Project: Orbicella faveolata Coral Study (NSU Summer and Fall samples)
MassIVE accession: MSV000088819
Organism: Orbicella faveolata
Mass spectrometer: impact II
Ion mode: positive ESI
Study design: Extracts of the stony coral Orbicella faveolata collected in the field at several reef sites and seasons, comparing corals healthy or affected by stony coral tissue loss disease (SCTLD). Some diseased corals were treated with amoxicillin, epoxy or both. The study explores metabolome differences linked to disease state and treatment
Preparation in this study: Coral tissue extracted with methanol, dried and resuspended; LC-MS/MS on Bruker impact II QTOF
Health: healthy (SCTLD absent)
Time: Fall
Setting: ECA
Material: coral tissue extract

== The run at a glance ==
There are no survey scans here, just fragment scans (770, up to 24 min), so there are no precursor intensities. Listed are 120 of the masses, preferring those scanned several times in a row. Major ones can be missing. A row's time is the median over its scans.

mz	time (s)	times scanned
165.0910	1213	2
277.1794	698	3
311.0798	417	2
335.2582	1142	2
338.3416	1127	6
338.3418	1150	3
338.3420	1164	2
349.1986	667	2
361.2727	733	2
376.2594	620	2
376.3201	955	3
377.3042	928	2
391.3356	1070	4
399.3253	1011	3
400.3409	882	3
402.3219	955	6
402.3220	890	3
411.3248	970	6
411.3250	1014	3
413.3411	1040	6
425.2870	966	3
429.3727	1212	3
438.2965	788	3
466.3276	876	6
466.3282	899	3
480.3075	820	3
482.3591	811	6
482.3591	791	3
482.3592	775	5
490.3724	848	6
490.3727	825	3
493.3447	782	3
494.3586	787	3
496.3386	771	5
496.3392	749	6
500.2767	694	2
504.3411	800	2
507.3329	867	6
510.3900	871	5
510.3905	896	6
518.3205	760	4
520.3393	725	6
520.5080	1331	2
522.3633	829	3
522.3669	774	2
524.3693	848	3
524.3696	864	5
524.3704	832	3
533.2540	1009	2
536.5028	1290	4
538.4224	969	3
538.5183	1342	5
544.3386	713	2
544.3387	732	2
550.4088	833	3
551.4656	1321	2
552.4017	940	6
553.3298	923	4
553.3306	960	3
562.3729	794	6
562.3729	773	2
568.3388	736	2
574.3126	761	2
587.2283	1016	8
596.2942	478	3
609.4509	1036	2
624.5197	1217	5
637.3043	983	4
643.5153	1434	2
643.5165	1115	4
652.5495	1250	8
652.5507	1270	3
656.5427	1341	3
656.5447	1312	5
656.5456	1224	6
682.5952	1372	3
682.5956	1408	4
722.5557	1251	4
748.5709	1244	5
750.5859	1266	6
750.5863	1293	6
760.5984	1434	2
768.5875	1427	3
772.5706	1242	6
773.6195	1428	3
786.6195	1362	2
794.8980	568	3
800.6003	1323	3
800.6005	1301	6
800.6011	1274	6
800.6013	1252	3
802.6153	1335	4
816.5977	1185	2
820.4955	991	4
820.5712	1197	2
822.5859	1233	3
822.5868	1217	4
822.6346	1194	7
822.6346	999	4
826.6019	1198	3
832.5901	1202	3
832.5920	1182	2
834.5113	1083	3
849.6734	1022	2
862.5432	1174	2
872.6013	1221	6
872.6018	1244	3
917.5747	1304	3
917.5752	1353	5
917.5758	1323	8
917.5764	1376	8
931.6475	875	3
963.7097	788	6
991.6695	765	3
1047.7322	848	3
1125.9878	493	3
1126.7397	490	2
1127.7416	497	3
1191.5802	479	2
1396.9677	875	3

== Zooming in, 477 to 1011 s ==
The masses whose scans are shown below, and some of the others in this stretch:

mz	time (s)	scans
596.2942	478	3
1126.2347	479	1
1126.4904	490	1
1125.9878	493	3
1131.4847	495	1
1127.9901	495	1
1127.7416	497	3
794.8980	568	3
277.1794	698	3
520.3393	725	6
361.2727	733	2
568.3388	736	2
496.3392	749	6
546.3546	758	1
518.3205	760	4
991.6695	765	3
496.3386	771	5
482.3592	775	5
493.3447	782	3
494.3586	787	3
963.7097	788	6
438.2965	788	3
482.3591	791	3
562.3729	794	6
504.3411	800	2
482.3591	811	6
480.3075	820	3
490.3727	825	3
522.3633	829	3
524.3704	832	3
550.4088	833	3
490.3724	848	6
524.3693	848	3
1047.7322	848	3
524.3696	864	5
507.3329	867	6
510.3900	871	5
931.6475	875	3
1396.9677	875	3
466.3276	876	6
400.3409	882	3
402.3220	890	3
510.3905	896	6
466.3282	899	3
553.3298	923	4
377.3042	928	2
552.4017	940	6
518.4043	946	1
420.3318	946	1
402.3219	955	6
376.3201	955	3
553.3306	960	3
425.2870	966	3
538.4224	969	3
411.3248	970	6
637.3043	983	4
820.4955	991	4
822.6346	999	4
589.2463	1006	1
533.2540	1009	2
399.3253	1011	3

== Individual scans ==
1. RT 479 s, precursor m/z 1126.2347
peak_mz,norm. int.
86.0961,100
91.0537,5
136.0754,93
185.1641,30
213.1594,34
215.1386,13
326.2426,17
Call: Low-mass fragments fit 136.0754 C8H10NO+, 91.0537 C7H7+, 86.0961 C5H12N+. Possible markers: 136.0754 (tyrosine immonium), 86.0961 (leucine or isoleucine immonium). No formula scored well. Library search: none.

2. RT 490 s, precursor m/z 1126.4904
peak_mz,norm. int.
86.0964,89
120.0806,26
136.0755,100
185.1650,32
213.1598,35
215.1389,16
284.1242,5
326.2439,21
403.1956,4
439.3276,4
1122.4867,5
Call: Low-mass fragments fit 136.0755 C8H10NO+, 120.0806 C8H10N+, 86.0964 C5H12N+. Possible markers: 136.0755 (tyrosine immonium), 120.0806 (phenylalanine immonium), 86.0964 (leucine or isoleucine immonium). No formula scored well. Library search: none.

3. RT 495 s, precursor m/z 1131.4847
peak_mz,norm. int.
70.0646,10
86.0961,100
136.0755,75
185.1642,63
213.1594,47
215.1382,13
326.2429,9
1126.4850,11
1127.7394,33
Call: Low-mass fragments fit 136.0755 C8H10NO+, 86.0961 C5H12N+, 70.0646 C4H8N+. Possible markers: 136.0755 (tyrosine immonium), 86.0961 (leucine or isoleucine immonium). No formula scored well. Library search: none.

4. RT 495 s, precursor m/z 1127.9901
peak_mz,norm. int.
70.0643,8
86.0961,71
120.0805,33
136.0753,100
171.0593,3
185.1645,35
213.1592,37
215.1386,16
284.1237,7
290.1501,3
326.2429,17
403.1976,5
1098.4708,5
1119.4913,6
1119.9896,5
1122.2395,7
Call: Low-mass fragments fit 120.0805 C8H10N+, 86.0961 C5H12N+, 70.0643 C4H8N+. Possible markers: 120.0805 (phenylalanine immonium), 86.0961 (leucine or isoleucine immonium). No formula scored well. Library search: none.

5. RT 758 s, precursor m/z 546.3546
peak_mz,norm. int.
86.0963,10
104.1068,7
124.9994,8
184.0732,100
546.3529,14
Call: Likely the lipid LPC 20:3 (C28H52NO7P, [M+H]+). Confidence 0.71.
Assigned peaks:
m/z 86.0963 C5H12N+
m/z 104.1068 C5H14NO+
m/z 124.9994 C2H6O4P+
m/z 546.3529 precursor

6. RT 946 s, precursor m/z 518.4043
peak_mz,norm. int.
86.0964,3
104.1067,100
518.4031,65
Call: [M+H]+ of C28H55NO7; a weak lead is LDGCC 18:0, CCCCCCCCCCCCCCCCCC(=O)OCC(O)COC(OCC[N+](C)(C)C)C(=O)[O-] or something close to it. Confidence 0.60.
Assigned peaks:
m/z 104.1067 C5H14NO+
m/z 518.4031 precursor

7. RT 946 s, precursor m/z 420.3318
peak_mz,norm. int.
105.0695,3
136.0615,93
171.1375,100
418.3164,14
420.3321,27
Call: Best ion formula, uncertain: C23H42N5O2+. Another ion of the same compound would help confirm this. Confidence 0.81.
Assigned peaks:
m/z 136.0615 C5H6N5+
m/z 171.1375 C10H19O2+
m/z 420.3321 precursor

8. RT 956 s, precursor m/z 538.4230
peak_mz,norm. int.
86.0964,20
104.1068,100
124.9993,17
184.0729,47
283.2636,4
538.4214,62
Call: C28H61NO6P+; most likely C28H60NO6P as [M+H]+. No structure assigned. Confidence 0.87. Class: Glycerophospholipids.
Assigned peaks:
m/z 86.0964 C5H12N+
m/z 104.1068 C5H14NO+
m/z 124.9993 C2H6O4P+
m/z 283.2636 C18H35O2+
m/z 538.4214 precursor

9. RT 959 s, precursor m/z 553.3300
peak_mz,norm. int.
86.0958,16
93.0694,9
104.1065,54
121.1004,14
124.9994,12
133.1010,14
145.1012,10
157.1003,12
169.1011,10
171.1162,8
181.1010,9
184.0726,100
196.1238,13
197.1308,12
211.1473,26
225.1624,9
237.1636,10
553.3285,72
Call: Low-mass fragments fit 171.1162 C13H15+, 169.1011 C13H13+, 157.1003 C12H13+, 145.1012 C11H13+, 133.1010 C10H13+, 121.1004 C9H13+, 104.1065 C5H14NO+, 93.0694 C7H9+, 86.0958 C5H12N+. Possible markers: 104.1065 (choline). No formula scored well. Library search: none.

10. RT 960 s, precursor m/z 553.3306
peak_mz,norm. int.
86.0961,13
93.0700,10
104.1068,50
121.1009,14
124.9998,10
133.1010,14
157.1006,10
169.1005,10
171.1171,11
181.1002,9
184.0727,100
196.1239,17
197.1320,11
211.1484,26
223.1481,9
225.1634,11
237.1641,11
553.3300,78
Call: Low-mass fragments fit 171.1171 C13H15+, 169.1005 C13H13+, 157.1006 C12H13+, 133.1010 C10H13+, 121.1009 C9H13+, 104.1068 C5H14NO+, 93.0700 C7H9+, 86.0961 C5H12N+. Possible markers: 104.1068 (choline). No formula scored well. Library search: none.

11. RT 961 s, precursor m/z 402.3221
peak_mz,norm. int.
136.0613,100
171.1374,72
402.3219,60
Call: C23H40N5O+; most likely C23H39N5O as [M+H]+. No structure assigned. Confidence 0.87.
Chance of each structure for C23H39N5O [M+H]+:
CCCCCCCCCCCCCCCCCC(=O)Nc1ncnc2nc[nH]c12 (in silico) (0.21)
other (0.79)
Assigned peaks:
m/z 136.0613 C5H6N5+
m/z 402.3219 precursor

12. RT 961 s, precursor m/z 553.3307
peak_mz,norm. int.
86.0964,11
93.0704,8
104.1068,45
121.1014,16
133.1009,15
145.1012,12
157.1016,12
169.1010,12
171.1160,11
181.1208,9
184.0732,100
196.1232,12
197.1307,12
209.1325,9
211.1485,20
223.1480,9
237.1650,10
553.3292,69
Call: Low-mass fragments fit 171.1160 C13H15+, 169.1010 C13H13+, 157.1016 C12H13+, 145.1012 C11H13+, 133.1009 C10H13+, 121.1014 C9H13+, 104.1068 C5H14NO+, 93.0704 C7H9+, 86.0964 C5H12N+. Possible markers: 104.1068 (choline). No formula scored well. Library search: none.

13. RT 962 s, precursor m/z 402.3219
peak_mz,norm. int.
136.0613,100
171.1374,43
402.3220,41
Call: C23H40N5O+; most likely C23H39N5O as [M+H]+. No structure assigned. A better scan would help confirm this. Confidence 0.81.
Chance of each structure for C23H39N5O [M+H]+:
CCCCCCCCCCCCCCCCCC(=O)Nc1ncnc2nc[nH]c12 (in silico) (0.17)
other (0.83)
Assigned peaks:
m/z 136.0613 C5H6N5+
m/z 402.3220 precursor

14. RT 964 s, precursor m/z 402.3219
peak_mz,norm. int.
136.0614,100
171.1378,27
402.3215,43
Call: C23H40N5O+; most likely C23H39N5O as [M+H]+. No structure assigned. A better scan would help confirm this. Confidence 0.81.
Chance of each structure for C23H39N5O [M+H]+:
CCCCCCCCCCCCCCCCCC(=O)Nc1ncnc2nc[nH]c12 (in silico) (0.17)
other (0.83)
Assigned peaks:
m/z 136.0614 C5H6N5+
m/z 402.3215 precursor

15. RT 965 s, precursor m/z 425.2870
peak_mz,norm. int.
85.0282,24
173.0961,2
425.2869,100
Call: [M+Na]+ of C22H42O6; a weak lead is Triethylene glycol bis(2-ethylhexanoate), CCCCC(CC)C(=O)OCCOCCOCCOC(=O)C(CC)CCCC or something close to it. Another ion of the same compound would help confirm this. Confidence 0.52.
Assigned peaks:
m/z 85.0282 C4H5O2+
m/z 173.0961 C12H13O+
m/z 425.2869 precursor

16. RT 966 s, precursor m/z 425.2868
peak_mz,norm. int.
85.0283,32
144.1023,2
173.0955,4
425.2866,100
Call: Best ion formula, uncertain: C22H42NaO6+. Another ion of the same compound would help confirm this. Confidence 0.70.
Assigned peaks:
m/z 85.0283 C4H5O2+
m/z 173.0955 C12H13O+
m/z 425.2866 precursor

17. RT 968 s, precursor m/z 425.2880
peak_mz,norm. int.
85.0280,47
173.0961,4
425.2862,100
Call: Best ion formula, uncertain: C22H42NaO6+. Another ion of the same compound would help confirm this. Confidence 0.69.
Assigned peaks:
m/z 85.0280 C4H5O2+
m/z 173.0961 C12H13O+
m/z 425.2862 precursor

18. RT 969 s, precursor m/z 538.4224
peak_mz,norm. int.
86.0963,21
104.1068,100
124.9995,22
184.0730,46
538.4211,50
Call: C28H61NO6P+; most likely C28H60NO6P as [M+H]+. No structure assigned. Confidence 0.88. Class: Glycerophospholipids.
Assigned peaks:
m/z 86.0963 C5H12N+
m/z 104.1068 C5H14NO+
m/z 124.9995 C2H6O4P+
m/z 538.4211 precursor

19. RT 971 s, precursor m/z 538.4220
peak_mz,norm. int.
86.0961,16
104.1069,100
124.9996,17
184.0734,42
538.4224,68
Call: C28H61NO6P+; most likely C28H60NO6P as [M+H]+. No structure assigned. Confidence 0.88. Class: Glycerophospholipids.
Assigned peaks:
m/z 86.0961 C5H12N+
m/z 104.1069 C5H14NO+
m/z 124.9996 C2H6O4P+
m/z 538.4224 precursor

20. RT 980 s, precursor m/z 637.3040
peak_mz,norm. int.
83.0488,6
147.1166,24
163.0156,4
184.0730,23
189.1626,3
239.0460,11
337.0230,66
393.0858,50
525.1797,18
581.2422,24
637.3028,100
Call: Neutral losses: C4H8 to 581.2422. Low-mass fragments fit 147.1166 C11H15+. Tentative formulas, best first: C27H50NaO15+, score 0.36. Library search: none.

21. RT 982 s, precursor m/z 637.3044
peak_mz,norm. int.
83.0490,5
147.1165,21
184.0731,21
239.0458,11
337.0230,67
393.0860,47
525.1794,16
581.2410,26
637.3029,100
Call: Neutral losses: C4H8 to 581.2410. Low-mass fragments fit 147.1165 C11H15+, 83.0490 C5H7O+. No formula scored well. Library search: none.

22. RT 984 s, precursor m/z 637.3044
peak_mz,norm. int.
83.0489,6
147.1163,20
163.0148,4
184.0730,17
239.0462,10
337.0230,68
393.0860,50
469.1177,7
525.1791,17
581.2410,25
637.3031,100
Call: Tentatively CC(C)(C)c1ccc(OP2(=O)OCC3(CO2)COP(=O)(Oc2ccc(C(C)(C)C)cc2C(C)(C)C)OC3)c(C(C)(C)C)c1 (C33H50O8P2, [M+H]+). Confidence 0.63.
Chance of each structure for C33H50O8P2 [M+H]+:
CC(C)(C)c1ccc(OP2(=O)OCC3(CO2)COP(=O)(Oc2ccc(C(C)(C)C)cc2C(C)(C)C)OC3)c(C(C)(C)C)c1 (0.63)
other (0.37)
Assigned peaks:
m/z 83.0489 C5H7O+
m/z 147.1163 C11H15+
m/z 163.0148 C5H8O4P+
m/z 239.0462 C11H12O4P+
m/z 337.0230 C11H15O8P2+
m/z 393.0860 C15H23O8P2+
m/z 469.1177 C21H27O8P2+ (C12H24 lost)
m/z 525.1791 C25H35O8P2+ (C8H16 lost)
m/z 581.2410 C29H43O8P2+ (C4H8 lost)
m/z 637.3031 precursor

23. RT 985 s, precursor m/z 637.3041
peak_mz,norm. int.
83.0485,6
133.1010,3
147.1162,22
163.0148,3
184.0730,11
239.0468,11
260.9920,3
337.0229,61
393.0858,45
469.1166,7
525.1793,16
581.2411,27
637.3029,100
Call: Tentatively CC(C)(C)c1ccc(OP2(=O)OCC3(CO2)COP(=O)(Oc2ccc(C(C)(C)C)cc2C(C)(C)C)OC3)c(C(C)(C)C)c1 (C33H50O8P2, [M+H]+). Confidence 0.63.
Chance of each structure for C33H50O8P2 [M+H]+:
CC(C)(C)c1ccc(OP2(=O)OCC3(CO2)COP(=O)(Oc2ccc(C(C)(C)C)cc2C(C)(C)C)OC3)c(C(C)(C)C)c1 (0.63)
other (0.37)
Assigned peaks:
m/z 83.0485 C5H7O+
m/z 133.1010 C10H13+
m/z 147.1162 C11H15+
m/z 163.0148 C5H8O4P+
m/z 239.0468 C11H12O4P+
m/z 260.9920 C5H11O8P2+
m/z 337.0229 C11H15O8P2+
m/z 393.0858 C15H23O8P2+
m/z 469.1166 C21H27O8P2+ (C12H24 lost)
m/z 525.1793 C25H35O8P2+ (C8H16 lost)
m/z 581.2411 C29H43O8P2+ (C4H8 lost)
m/z 637.3029 precursor

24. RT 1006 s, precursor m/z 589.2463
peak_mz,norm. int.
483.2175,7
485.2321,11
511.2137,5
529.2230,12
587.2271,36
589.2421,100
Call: Best ion formula, uncertain: C35H33N4O5+.

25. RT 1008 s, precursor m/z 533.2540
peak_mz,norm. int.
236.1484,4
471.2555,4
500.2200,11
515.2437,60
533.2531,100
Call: C33H33N4O3+; most likely C33H32N4O3 as [M+H]+. No structure assigned. Confidence 0.79. Class: Tetrapyrroles and derivatives.
Assigned peaks:
m/z 471.2555 C32H31N4+ (CH2O3 lost)
m/z 500.2200 C32H28N4O2+•
m/z 515.2437 C33H31N4O2+ (H2O lost)
m/z 533.2531 precursor

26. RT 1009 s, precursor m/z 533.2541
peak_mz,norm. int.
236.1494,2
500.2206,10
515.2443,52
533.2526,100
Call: C33H33N4O3+; most likely C33H32N4O3 as [M+H]+. No structure assigned. Confidence 0.75. Class: Tetrapyrroles and derivatives. A better scan would help confirm this.
Assigned peaks:
m/z 500.2206 C32H28N4O2+•
m/z 515.2443 C33H31N4O2+ (H2O lost)
m/z 533.2526 precursor

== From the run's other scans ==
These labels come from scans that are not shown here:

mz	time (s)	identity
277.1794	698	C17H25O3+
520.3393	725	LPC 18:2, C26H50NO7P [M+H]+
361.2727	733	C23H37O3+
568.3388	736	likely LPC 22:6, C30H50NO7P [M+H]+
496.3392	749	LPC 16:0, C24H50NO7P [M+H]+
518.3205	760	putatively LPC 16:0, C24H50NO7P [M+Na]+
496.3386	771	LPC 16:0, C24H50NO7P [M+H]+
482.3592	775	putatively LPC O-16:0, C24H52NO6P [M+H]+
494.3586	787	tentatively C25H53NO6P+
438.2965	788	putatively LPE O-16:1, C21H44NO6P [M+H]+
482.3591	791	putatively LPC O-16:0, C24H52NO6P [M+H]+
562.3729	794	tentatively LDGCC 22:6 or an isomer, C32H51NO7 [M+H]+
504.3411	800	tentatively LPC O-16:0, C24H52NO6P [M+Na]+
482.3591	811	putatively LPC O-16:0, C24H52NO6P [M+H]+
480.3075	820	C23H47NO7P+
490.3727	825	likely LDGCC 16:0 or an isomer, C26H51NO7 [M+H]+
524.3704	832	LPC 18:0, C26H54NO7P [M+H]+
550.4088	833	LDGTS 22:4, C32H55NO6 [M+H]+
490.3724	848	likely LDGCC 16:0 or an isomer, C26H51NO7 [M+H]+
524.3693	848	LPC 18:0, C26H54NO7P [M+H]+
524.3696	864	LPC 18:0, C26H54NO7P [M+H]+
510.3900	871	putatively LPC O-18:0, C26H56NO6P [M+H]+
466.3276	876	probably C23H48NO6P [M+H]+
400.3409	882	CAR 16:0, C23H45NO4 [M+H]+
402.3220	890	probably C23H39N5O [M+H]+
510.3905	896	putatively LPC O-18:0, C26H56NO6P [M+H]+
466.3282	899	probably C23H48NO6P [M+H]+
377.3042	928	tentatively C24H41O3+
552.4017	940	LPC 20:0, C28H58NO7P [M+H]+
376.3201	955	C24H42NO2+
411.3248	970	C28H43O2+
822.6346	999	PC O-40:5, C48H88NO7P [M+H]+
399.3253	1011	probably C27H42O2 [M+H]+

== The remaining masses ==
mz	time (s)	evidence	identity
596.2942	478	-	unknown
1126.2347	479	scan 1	unknown
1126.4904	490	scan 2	unknown
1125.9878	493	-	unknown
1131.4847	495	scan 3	unknown
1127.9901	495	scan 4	unknown
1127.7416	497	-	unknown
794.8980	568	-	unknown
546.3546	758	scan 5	likely LPC 20:3, C28H52NO7P [M+H]+
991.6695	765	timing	probably [2M+H]+ of the molecule that gives 518.3205 (putatively LPC 16:0)
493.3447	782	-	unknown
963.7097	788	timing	probably [2M+H]+ of the molecule that gives 482.3591 (putatively LPC O-16:0)
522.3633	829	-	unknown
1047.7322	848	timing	probably [2M+H]+ of the molecule that gives 524.3693 (LPC 18:0)
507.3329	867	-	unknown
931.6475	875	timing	probably [2M+H]+ of the molecule that gives 466.3276 (C23H48NO6P)
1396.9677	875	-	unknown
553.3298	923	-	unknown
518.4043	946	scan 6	tentatively LDGCC 18:0 or an isomer, C28H55NO7 [M+H]+
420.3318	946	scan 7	tentatively C23H42N5O2+
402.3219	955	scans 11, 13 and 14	probably C23H39N5O [M+H]+
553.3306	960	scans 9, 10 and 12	unknown
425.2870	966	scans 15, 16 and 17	tentatively Triethylene glycol bis(2-ethylhexanoate) or an isomer, C22H42O6 [M+Na]+, usually a lab contaminant
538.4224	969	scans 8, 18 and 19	probably C28H60NO6P [M+H]+
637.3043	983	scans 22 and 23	tentatively CC(C)(C)c1ccc(OP2(=O)OCC3(CO2)COP(=O)(Oc2ccc(C(C)(C)C)cc2C(C)(C)C)OC3)c(C(C)(C)C)c1, C33H50O8P2 [M+H]+, usually a lab contaminant
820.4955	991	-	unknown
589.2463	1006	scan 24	tentatively C35H33N4O5+
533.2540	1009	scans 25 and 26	probably C33H32N4O3 [M+H]+

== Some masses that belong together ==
- At 760 s, 2 masses probably come from one molecule, putatively LPC 16:0 (C24H50NO7P): 518.3205 [M+Na]+ and 991.6695 [2M+H]+.
- At 791 s, 2 masses probably come from one molecule, putatively LPC O-16:0 (C24H52NO6P): 482.3591 [M+H]+ and 963.7097 [2M+H]+.
- At 848 s, 2 masses probably come from one molecule, LPC 18:0 (C26H54NO7P): 524.3693 [M+H]+ and 1047.7322 [2M+H]+.
- At 876 s, 2 masses probably come from one molecule, C23H48NO6P: 466.3276 [M+H]+ and 931.6475 [2M+H]+.